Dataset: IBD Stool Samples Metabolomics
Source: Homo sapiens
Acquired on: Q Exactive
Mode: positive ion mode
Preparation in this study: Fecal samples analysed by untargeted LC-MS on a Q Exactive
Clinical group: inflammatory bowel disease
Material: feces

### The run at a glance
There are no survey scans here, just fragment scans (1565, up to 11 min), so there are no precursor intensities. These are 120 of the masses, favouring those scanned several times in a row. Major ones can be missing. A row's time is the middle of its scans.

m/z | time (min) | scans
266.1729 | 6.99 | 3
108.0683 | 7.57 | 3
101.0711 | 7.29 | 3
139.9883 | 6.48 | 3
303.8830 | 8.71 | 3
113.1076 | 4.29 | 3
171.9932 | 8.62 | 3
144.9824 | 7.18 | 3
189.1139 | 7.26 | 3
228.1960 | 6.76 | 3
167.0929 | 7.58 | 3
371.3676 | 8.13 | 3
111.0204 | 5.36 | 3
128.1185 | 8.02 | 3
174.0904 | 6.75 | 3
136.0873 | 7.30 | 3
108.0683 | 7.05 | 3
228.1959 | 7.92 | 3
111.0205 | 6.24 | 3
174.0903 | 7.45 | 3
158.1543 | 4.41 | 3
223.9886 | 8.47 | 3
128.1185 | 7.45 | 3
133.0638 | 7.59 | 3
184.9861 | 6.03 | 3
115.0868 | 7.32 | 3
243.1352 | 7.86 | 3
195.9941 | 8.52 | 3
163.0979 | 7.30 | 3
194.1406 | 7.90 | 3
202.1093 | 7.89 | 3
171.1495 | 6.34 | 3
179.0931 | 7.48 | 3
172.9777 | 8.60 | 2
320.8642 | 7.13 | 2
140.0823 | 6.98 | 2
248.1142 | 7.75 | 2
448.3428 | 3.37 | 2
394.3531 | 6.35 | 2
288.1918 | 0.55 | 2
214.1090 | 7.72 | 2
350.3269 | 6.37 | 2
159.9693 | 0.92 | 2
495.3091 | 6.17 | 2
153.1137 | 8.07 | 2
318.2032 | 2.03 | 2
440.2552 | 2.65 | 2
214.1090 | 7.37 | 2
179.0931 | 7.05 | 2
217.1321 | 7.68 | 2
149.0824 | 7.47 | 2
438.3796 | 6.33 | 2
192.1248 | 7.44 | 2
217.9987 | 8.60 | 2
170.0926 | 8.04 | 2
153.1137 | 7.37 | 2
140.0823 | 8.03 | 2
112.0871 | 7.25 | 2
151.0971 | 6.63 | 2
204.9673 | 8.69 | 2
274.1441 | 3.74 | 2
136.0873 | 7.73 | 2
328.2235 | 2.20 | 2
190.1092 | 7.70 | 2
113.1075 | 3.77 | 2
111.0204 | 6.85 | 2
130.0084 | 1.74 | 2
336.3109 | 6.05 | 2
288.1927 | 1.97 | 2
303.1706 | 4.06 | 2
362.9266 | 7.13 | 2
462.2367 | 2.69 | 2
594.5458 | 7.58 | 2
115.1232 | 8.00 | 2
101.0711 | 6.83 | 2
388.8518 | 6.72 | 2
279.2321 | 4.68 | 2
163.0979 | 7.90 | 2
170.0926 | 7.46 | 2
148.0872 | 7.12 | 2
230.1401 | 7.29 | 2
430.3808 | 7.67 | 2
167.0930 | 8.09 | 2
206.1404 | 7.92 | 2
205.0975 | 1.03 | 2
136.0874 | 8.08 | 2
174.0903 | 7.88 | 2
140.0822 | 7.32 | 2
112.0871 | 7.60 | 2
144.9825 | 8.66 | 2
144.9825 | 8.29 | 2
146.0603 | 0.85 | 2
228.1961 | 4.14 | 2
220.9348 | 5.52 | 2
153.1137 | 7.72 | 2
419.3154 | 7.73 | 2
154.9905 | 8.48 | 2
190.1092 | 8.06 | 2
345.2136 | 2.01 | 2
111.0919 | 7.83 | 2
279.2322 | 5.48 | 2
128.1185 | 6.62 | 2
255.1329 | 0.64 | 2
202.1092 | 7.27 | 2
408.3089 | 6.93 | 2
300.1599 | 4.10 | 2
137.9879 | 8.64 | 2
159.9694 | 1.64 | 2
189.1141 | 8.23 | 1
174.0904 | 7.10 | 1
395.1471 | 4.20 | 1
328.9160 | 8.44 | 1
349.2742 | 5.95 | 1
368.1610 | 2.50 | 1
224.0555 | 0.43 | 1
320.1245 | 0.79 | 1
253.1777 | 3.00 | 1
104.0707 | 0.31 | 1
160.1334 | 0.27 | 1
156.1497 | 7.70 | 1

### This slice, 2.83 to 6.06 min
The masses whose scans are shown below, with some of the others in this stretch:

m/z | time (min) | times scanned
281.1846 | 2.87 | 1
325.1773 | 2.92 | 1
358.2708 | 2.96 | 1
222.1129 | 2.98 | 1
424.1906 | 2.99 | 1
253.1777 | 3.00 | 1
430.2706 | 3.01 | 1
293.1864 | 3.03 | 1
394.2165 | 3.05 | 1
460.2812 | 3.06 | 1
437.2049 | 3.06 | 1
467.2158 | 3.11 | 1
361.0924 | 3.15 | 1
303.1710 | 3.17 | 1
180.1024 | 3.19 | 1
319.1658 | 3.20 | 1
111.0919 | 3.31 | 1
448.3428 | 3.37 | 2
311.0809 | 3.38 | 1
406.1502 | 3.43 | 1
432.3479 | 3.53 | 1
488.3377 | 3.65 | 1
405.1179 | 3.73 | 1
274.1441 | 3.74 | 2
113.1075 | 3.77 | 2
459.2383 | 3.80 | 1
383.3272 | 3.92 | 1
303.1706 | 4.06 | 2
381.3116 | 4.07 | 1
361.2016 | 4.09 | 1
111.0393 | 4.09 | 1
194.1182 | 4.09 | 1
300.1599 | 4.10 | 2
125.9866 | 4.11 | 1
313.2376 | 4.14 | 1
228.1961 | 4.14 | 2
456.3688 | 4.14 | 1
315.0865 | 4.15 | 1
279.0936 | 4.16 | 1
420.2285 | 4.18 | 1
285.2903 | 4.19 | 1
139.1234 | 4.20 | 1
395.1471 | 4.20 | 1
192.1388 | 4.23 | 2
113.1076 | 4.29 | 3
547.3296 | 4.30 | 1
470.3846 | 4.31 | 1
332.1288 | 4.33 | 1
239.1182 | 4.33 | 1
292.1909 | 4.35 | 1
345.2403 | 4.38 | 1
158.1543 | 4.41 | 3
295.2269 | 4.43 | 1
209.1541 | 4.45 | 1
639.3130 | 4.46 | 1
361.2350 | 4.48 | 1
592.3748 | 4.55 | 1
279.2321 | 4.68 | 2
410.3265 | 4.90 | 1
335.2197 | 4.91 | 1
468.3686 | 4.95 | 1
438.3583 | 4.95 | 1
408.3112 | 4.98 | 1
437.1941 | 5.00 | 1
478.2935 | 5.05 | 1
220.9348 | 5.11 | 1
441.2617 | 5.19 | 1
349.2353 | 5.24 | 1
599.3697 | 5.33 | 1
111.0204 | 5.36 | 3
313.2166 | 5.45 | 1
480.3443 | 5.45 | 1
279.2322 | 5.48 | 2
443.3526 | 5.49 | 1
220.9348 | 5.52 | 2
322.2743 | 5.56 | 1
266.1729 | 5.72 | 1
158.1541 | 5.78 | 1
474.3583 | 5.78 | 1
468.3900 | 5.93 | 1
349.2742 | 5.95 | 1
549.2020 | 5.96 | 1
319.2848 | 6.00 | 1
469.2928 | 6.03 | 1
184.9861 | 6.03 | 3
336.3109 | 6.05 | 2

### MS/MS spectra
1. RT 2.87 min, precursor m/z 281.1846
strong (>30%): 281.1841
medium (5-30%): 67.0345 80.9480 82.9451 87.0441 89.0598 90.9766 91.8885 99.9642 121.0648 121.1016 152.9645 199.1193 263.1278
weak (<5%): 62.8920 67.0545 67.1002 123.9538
Composition C13H26N2NaO3+; not identified further. Another ion of the same compound would help confirm this.

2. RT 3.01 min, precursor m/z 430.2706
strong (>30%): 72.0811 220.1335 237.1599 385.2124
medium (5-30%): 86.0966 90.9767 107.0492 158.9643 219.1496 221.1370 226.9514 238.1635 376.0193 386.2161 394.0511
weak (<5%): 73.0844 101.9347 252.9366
Tentative formulas, best first: C24H36N3O4+ 0.56. The first would be C24H35N3O4 as [M+H]+. Losses from the precursor: C2H7N to 385.2124. Fragments with one fitting formula: 107.0492 C7H7O+, 86.0966 C5H12N+, 72.0811 C4H10N+.

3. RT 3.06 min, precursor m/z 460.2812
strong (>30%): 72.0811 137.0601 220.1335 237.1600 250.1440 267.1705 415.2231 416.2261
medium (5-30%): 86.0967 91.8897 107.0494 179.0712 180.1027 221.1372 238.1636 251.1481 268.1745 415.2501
Tentative formulas, best first: C25H38N3O5+ 0.62. The first would be C25H37N3O5 as [M+H]+. Losses from the precursor: C2H7N to 415.2231. Fragments with one fitting formula: 137.0601 C8H9O2+, 107.0494 C7H7O+, 86.0967 C5H12N+, 72.0811 C4H10N+.

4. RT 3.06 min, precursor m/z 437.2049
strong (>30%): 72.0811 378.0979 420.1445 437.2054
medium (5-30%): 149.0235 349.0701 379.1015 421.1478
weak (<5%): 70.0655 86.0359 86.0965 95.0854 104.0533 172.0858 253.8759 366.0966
Composition C23H30N2NaO5+; not identified further. Another ion of the same compound would help confirm this.

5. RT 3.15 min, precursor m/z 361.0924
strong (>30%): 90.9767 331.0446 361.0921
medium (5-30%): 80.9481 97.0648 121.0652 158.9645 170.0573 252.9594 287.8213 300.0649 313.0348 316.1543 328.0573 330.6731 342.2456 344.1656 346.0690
Ion C18H17O8+, likely [M+H]+ of C18H16O8; structure open.

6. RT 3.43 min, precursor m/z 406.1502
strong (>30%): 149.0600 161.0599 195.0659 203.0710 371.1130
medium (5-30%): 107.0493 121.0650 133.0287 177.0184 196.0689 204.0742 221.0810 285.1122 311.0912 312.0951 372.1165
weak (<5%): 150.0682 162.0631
Ion C20H24NO8+, likely [M+NH4]+ of C20H20O8; structure open.

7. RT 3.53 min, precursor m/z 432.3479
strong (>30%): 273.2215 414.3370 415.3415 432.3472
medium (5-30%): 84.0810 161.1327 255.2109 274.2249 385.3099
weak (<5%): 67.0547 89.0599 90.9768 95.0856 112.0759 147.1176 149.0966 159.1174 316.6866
Ion C27H46NO3+, likely [M+H]+ of C27H45NO3; structure open. Class: Steroids and steroid derivatives.
Ranked candidates for C27H45NO3 [M+H]+: CC1CNC2(OC3CC4C5CCC6CC(O)CCC6(C)C5CCC4(C)C3C2C)C(O)C1 0.09; CC1CNC2C(C)C3C(CC4C5CCC6CC(O)CCC6(C)C5CCC43C)OC2(O)C1 0.04; CC1CNC2(CC1O)OC1CC3C4CCC5CC(O)CCC5(C)C4CCC3(C)C1C2C 0.04; not listed 0.83

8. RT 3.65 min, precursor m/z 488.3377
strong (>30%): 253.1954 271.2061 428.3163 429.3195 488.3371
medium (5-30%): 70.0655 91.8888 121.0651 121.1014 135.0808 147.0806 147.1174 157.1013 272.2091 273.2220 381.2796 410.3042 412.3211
Ion C29H46NO5+, likely [M+H]+ of C29H45NO5; structure open. Class: Steroids and steroid derivatives.

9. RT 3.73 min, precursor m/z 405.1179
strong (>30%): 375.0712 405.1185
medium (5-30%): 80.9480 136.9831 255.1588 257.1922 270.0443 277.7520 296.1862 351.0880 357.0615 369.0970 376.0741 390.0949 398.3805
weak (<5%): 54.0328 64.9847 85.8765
Composition C20H21O9+; not identified further. Class: Flavonoids.

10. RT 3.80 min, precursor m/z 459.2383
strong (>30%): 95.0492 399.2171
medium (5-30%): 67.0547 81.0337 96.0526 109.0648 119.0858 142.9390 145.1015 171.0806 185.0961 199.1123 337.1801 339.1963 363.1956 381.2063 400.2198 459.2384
Composition C26H35O7+; not identified further.

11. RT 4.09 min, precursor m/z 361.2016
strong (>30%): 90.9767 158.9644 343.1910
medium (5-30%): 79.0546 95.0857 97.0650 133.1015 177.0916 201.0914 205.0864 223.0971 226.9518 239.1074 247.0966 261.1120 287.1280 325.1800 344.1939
Best ion formula, uncertain: C21H29O5+.
Ranked candidates for C21H28O5 [M+H]+: C=C(C)C1(C)CCC(C)(O)C2Oc3cc(CCC)c(C(=O)O)c(O)c3C21 0.06; C=C(C)C1CCC(C)(O)C2Oc3cc(CCCC)c(C(=O)O)c(O)c3C12 0.04; not listed 0.90

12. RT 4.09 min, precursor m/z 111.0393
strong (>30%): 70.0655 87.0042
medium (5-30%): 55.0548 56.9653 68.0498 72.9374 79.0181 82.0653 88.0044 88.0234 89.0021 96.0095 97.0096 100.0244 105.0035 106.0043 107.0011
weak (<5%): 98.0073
Not annotated.

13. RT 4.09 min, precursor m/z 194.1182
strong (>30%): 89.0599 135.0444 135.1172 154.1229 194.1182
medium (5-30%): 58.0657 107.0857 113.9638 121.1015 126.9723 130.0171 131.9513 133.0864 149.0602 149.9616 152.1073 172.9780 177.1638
Best ion formula, uncertain: C11H16NO2+. This scan alone may not settle the call.

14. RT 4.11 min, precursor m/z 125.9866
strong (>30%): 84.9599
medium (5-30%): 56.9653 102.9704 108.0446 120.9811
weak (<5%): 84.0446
Likely calcium adduct ion: CaC3H4NO2+.

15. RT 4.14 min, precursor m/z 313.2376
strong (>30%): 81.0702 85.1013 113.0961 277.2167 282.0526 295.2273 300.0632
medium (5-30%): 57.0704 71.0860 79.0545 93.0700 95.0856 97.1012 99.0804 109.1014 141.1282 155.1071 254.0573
Composition C18H33O4+; not identified further.

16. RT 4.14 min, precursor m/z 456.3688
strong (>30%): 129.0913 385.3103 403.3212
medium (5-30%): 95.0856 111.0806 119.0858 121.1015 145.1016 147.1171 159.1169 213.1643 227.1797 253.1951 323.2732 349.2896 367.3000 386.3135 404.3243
Tentatively CC(O)C(O)CCC(C)C1CCC2C3C(O)CC4CC(O)CCC4(C)C3CC(O)C12C or a related isomer (C26H46O5, [M+NH4]+). Class: Steroids and steroid derivatives.
Ranked candidates for C26H46O5 [M+NH4]+: CC(O)C(O)CCC(C)C1CCC2C3C(O)CC4CC(O)CCC4(C)C3CC(O)C12C 0.22; CC(CCC(O)CCO)C1CCC2C3C(O)CC4CC(O)CCC4(C)C3CC(O)C12C 0.13; not listed 0.65

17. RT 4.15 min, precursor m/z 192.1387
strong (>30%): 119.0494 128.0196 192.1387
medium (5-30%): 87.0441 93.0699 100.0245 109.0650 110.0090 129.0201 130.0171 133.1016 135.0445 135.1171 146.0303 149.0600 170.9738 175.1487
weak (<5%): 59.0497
Best ion formula, uncertain: C12H18NO+.

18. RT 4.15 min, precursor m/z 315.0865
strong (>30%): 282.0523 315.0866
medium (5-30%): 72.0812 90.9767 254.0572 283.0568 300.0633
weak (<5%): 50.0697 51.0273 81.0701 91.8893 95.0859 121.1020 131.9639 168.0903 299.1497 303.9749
Ion C17H15O6+, likely [M+H]+ of C17H14O6; structure open.

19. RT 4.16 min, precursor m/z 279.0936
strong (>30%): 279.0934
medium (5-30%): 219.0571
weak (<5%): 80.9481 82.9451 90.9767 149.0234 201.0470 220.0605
Best ion formula, uncertain: C18H16OP+.

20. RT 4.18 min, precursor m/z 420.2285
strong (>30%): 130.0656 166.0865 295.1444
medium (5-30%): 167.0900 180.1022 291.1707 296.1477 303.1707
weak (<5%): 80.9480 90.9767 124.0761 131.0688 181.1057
Best ion formula, uncertain: C25H30N3O3+.

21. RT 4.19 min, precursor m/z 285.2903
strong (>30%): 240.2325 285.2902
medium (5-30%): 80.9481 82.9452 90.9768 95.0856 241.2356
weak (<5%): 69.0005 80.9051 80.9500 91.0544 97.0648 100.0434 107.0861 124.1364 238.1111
Tentatively N-[3-(Dimethylamino)propyl]dodecanamide, CCCCCCCCCCCC(=O)NCCCN(C)C or a related isomer (C17H36N2O, [M+H]+).

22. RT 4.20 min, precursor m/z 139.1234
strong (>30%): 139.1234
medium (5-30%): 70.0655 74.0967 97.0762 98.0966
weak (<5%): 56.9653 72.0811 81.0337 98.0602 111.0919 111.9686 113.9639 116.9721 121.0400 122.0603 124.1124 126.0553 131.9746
Best ion formula, uncertain: C8H15N2+. This spectrum alone may not be enough to confirm it.

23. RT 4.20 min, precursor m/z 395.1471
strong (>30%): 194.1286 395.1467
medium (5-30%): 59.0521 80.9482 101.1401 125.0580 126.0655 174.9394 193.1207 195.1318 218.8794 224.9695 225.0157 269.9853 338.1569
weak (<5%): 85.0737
Ion C21H24NaO6+, likely [M+Na]+ of C21H24O6; structure open.

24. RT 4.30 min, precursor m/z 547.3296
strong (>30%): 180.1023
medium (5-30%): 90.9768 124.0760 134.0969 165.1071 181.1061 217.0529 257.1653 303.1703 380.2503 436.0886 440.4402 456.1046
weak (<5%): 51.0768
Best ion formula, uncertain: C32H43N4O4+.

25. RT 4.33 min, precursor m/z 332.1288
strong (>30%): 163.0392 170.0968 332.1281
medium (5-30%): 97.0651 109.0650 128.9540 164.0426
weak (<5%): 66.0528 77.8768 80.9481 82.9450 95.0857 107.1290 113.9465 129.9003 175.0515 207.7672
Best ion formula, uncertain: C21H18NO3+.

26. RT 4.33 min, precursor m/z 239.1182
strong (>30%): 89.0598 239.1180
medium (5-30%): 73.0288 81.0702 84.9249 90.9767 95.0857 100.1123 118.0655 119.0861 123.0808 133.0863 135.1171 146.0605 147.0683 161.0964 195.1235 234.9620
Best ion formula, uncertain: C15H15N2O+. This scan alone may not settle the call.

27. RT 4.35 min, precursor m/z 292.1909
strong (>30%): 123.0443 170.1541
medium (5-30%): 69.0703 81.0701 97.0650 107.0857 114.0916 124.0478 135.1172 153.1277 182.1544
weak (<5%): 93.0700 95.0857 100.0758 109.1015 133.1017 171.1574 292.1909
Tentatively N-[(3,4-dihydroxyphenyl)methyl]-8-methylnon-6-enamide, CC(C)C=CCCCCC(=O)NCc1ccc(O)c(O)c1 (C17H25NO3, [M+H]+).
Ranked candidates for C17H25NO3 [M+H]+: N-[(3,4-dihydroxyphenyl)methyl]-8-methylnon-6-enamide, CC(C)C=CCCCCC(=O)NCc1ccc(O)c(O)c1 0.61; not listed 0.39

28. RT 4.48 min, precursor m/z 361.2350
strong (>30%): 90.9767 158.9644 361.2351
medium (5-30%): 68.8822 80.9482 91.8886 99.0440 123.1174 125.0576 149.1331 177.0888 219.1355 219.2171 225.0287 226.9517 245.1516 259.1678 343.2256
Best ion formula, uncertain: C20H34NaO4+. This scan alone may not settle the call. Much of the strong signal is not assigned to this ion.

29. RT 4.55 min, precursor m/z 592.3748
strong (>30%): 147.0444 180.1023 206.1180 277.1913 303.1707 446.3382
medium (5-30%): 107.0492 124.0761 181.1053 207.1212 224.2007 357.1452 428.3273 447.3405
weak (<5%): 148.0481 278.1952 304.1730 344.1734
Fragments with one fitting formula: 124.0761 C7H10NO+, 107.0492 C7H7O+.

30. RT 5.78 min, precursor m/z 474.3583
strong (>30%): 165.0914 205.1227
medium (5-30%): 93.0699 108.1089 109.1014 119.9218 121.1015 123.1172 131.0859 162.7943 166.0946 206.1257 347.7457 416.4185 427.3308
Ion C29H48NO4+, likely [M+NH4]+ of C29H44O4; structure open.
Ranked candidates for C29H44O4 [M+NH4]+: CC(=CCCC(C)=CCCC1(C)CCc2c(C)c(O)c(C)c(C)c2O1)CCC=C(CO)CO 0.32; COc1cc(C)c(OC)c(CC=C(C)CC(O)C=C(C)CCC=C(C)C(O)CC=C(C)C)c1 (in silico) 0.07; not listed 0.61

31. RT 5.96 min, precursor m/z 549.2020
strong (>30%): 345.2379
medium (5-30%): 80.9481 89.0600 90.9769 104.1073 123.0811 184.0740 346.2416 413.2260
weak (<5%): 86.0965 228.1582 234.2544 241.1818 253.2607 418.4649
Fragments with one fitting formula: 123.0811 C8H11O+, 104.1073 C5H14NO+, 89.0600 C4H9O2+.

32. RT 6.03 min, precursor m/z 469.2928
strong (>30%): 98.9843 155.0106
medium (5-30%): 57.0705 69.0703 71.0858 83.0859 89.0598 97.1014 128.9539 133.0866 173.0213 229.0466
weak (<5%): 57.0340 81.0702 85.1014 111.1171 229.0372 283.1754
Probably LPG O-16:1, C22H45O8P, as [M+H]+.

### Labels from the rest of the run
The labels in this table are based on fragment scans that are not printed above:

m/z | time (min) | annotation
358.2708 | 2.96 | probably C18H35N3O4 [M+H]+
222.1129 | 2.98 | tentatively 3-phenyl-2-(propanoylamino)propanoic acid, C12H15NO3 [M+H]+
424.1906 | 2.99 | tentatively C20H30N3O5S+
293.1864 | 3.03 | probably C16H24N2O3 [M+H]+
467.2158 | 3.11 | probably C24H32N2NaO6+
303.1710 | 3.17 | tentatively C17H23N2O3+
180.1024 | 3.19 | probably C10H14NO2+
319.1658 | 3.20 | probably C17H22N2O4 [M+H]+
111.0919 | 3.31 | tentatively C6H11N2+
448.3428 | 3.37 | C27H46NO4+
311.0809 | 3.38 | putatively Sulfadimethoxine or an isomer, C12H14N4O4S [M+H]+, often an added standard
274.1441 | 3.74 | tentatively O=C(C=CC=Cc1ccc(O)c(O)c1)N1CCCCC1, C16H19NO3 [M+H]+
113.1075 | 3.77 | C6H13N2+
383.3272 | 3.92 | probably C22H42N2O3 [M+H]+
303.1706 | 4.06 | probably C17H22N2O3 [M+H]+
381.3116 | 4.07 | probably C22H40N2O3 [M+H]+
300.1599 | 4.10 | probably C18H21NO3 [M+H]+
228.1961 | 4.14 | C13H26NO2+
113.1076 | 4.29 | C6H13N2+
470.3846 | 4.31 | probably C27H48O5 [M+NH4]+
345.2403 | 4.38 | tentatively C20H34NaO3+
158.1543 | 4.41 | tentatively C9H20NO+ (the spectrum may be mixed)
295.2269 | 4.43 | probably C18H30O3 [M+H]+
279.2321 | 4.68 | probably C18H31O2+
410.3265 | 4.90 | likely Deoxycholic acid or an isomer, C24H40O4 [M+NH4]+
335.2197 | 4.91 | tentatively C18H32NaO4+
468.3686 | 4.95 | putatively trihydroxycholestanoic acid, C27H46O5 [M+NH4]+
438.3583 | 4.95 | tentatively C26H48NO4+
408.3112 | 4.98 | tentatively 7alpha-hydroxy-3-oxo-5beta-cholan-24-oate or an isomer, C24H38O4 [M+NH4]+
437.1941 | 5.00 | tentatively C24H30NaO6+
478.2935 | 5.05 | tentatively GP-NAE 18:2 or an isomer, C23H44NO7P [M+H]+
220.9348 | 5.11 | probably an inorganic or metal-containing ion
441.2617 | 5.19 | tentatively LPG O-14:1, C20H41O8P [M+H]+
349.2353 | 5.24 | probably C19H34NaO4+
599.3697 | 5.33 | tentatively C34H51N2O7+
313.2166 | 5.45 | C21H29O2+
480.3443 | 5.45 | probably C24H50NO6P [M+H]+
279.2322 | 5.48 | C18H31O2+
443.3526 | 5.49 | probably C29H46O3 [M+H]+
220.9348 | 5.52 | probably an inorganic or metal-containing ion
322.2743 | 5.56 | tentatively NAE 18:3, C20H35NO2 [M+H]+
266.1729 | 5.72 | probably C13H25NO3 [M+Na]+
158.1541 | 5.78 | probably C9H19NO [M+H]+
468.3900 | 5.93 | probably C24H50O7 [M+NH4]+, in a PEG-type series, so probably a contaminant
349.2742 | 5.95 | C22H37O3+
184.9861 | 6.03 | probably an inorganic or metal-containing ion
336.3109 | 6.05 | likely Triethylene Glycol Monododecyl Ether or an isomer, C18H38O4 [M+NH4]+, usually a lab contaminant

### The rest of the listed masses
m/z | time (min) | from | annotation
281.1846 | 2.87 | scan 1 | probably C13H26N2NaO3+
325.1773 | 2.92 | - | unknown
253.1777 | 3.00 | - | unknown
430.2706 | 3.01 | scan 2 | unknown
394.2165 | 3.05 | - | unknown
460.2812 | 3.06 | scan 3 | unknown
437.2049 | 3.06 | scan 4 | probably C23H30N2NaO5+
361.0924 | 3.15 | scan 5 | probably C18H16O8 [M+H]+
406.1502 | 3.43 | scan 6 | probably C20H20O8 [M+NH4]+
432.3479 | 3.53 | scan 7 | probably C27H45NO3 [M+H]+
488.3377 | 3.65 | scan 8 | probably C29H45NO5 [M+H]+
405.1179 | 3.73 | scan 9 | C20H21O9+
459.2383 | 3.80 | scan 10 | C26H35O7+
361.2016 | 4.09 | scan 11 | tentatively C21H29O5+
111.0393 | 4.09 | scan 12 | unknown
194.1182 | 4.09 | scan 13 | tentatively C11H16NO2+
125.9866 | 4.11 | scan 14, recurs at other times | probably a calcium adduct ion (perhaps background, or a peak's tail)
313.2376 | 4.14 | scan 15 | C18H33O4+
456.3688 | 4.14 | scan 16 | tentatively CC(O)C(O)CCC(C)C1CCC2C3C(O)CC4CC(O)CCC4(C)C3CC(O)C12C or an isomer, C26H46O5 [M+NH4]+
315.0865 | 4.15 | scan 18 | probably C17H14O6 [M+H]+
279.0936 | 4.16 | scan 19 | tentatively C18H16OP+
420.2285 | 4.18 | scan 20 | tentatively C25H30N3O3+
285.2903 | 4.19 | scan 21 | tentatively N-[3-(Dimethylamino)propyl]dodecanamide or an isomer, C17H36N2O [M+H]+, usually a lab contaminant
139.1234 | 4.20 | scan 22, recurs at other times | tentatively C8H15N2+ (perhaps background, or a peak's tail)
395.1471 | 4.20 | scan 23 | probably C21H24O6 [M+Na]+
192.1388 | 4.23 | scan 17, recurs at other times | tentatively C12H18NO+ (perhaps background, or a peak's tail)
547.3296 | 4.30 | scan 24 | tentatively C32H43N4O4+
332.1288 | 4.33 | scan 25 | tentatively C21H18NO3+
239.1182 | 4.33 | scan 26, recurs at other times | tentatively C15H15N2O+ (perhaps background, or a peak's tail)
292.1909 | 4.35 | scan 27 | tentatively N-[(3,4-dihydroxyphenyl)methyl]-8-methylnon-6-enamide, C17H25NO3 [M+H]+
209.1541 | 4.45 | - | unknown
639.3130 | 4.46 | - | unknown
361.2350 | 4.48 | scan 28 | tentatively C20H34NaO4+ (the spectrum may be mixed)
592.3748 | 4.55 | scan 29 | unknown
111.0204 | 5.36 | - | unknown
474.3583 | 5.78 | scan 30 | probably C29H44O4 [M+NH4]+
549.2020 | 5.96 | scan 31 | unknown
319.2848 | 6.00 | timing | probably [M+H]+ of the molecule that gives 336.3109 (likely Triethylene Glycol Monododecyl Ether or an isomer), usually a lab contaminant
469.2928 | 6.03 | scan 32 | likely LPG O-16:1, C22H45O8P [M+H]+

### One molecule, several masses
- At 6.05 min, 2 masses probably come from one molecule, likely Triethylene Glycol Monododecyl Ether or an isomer (C18H38O4), usually a lab contaminant: 336.3109 [M+NH4]+ and 319.2848 [M+H]+.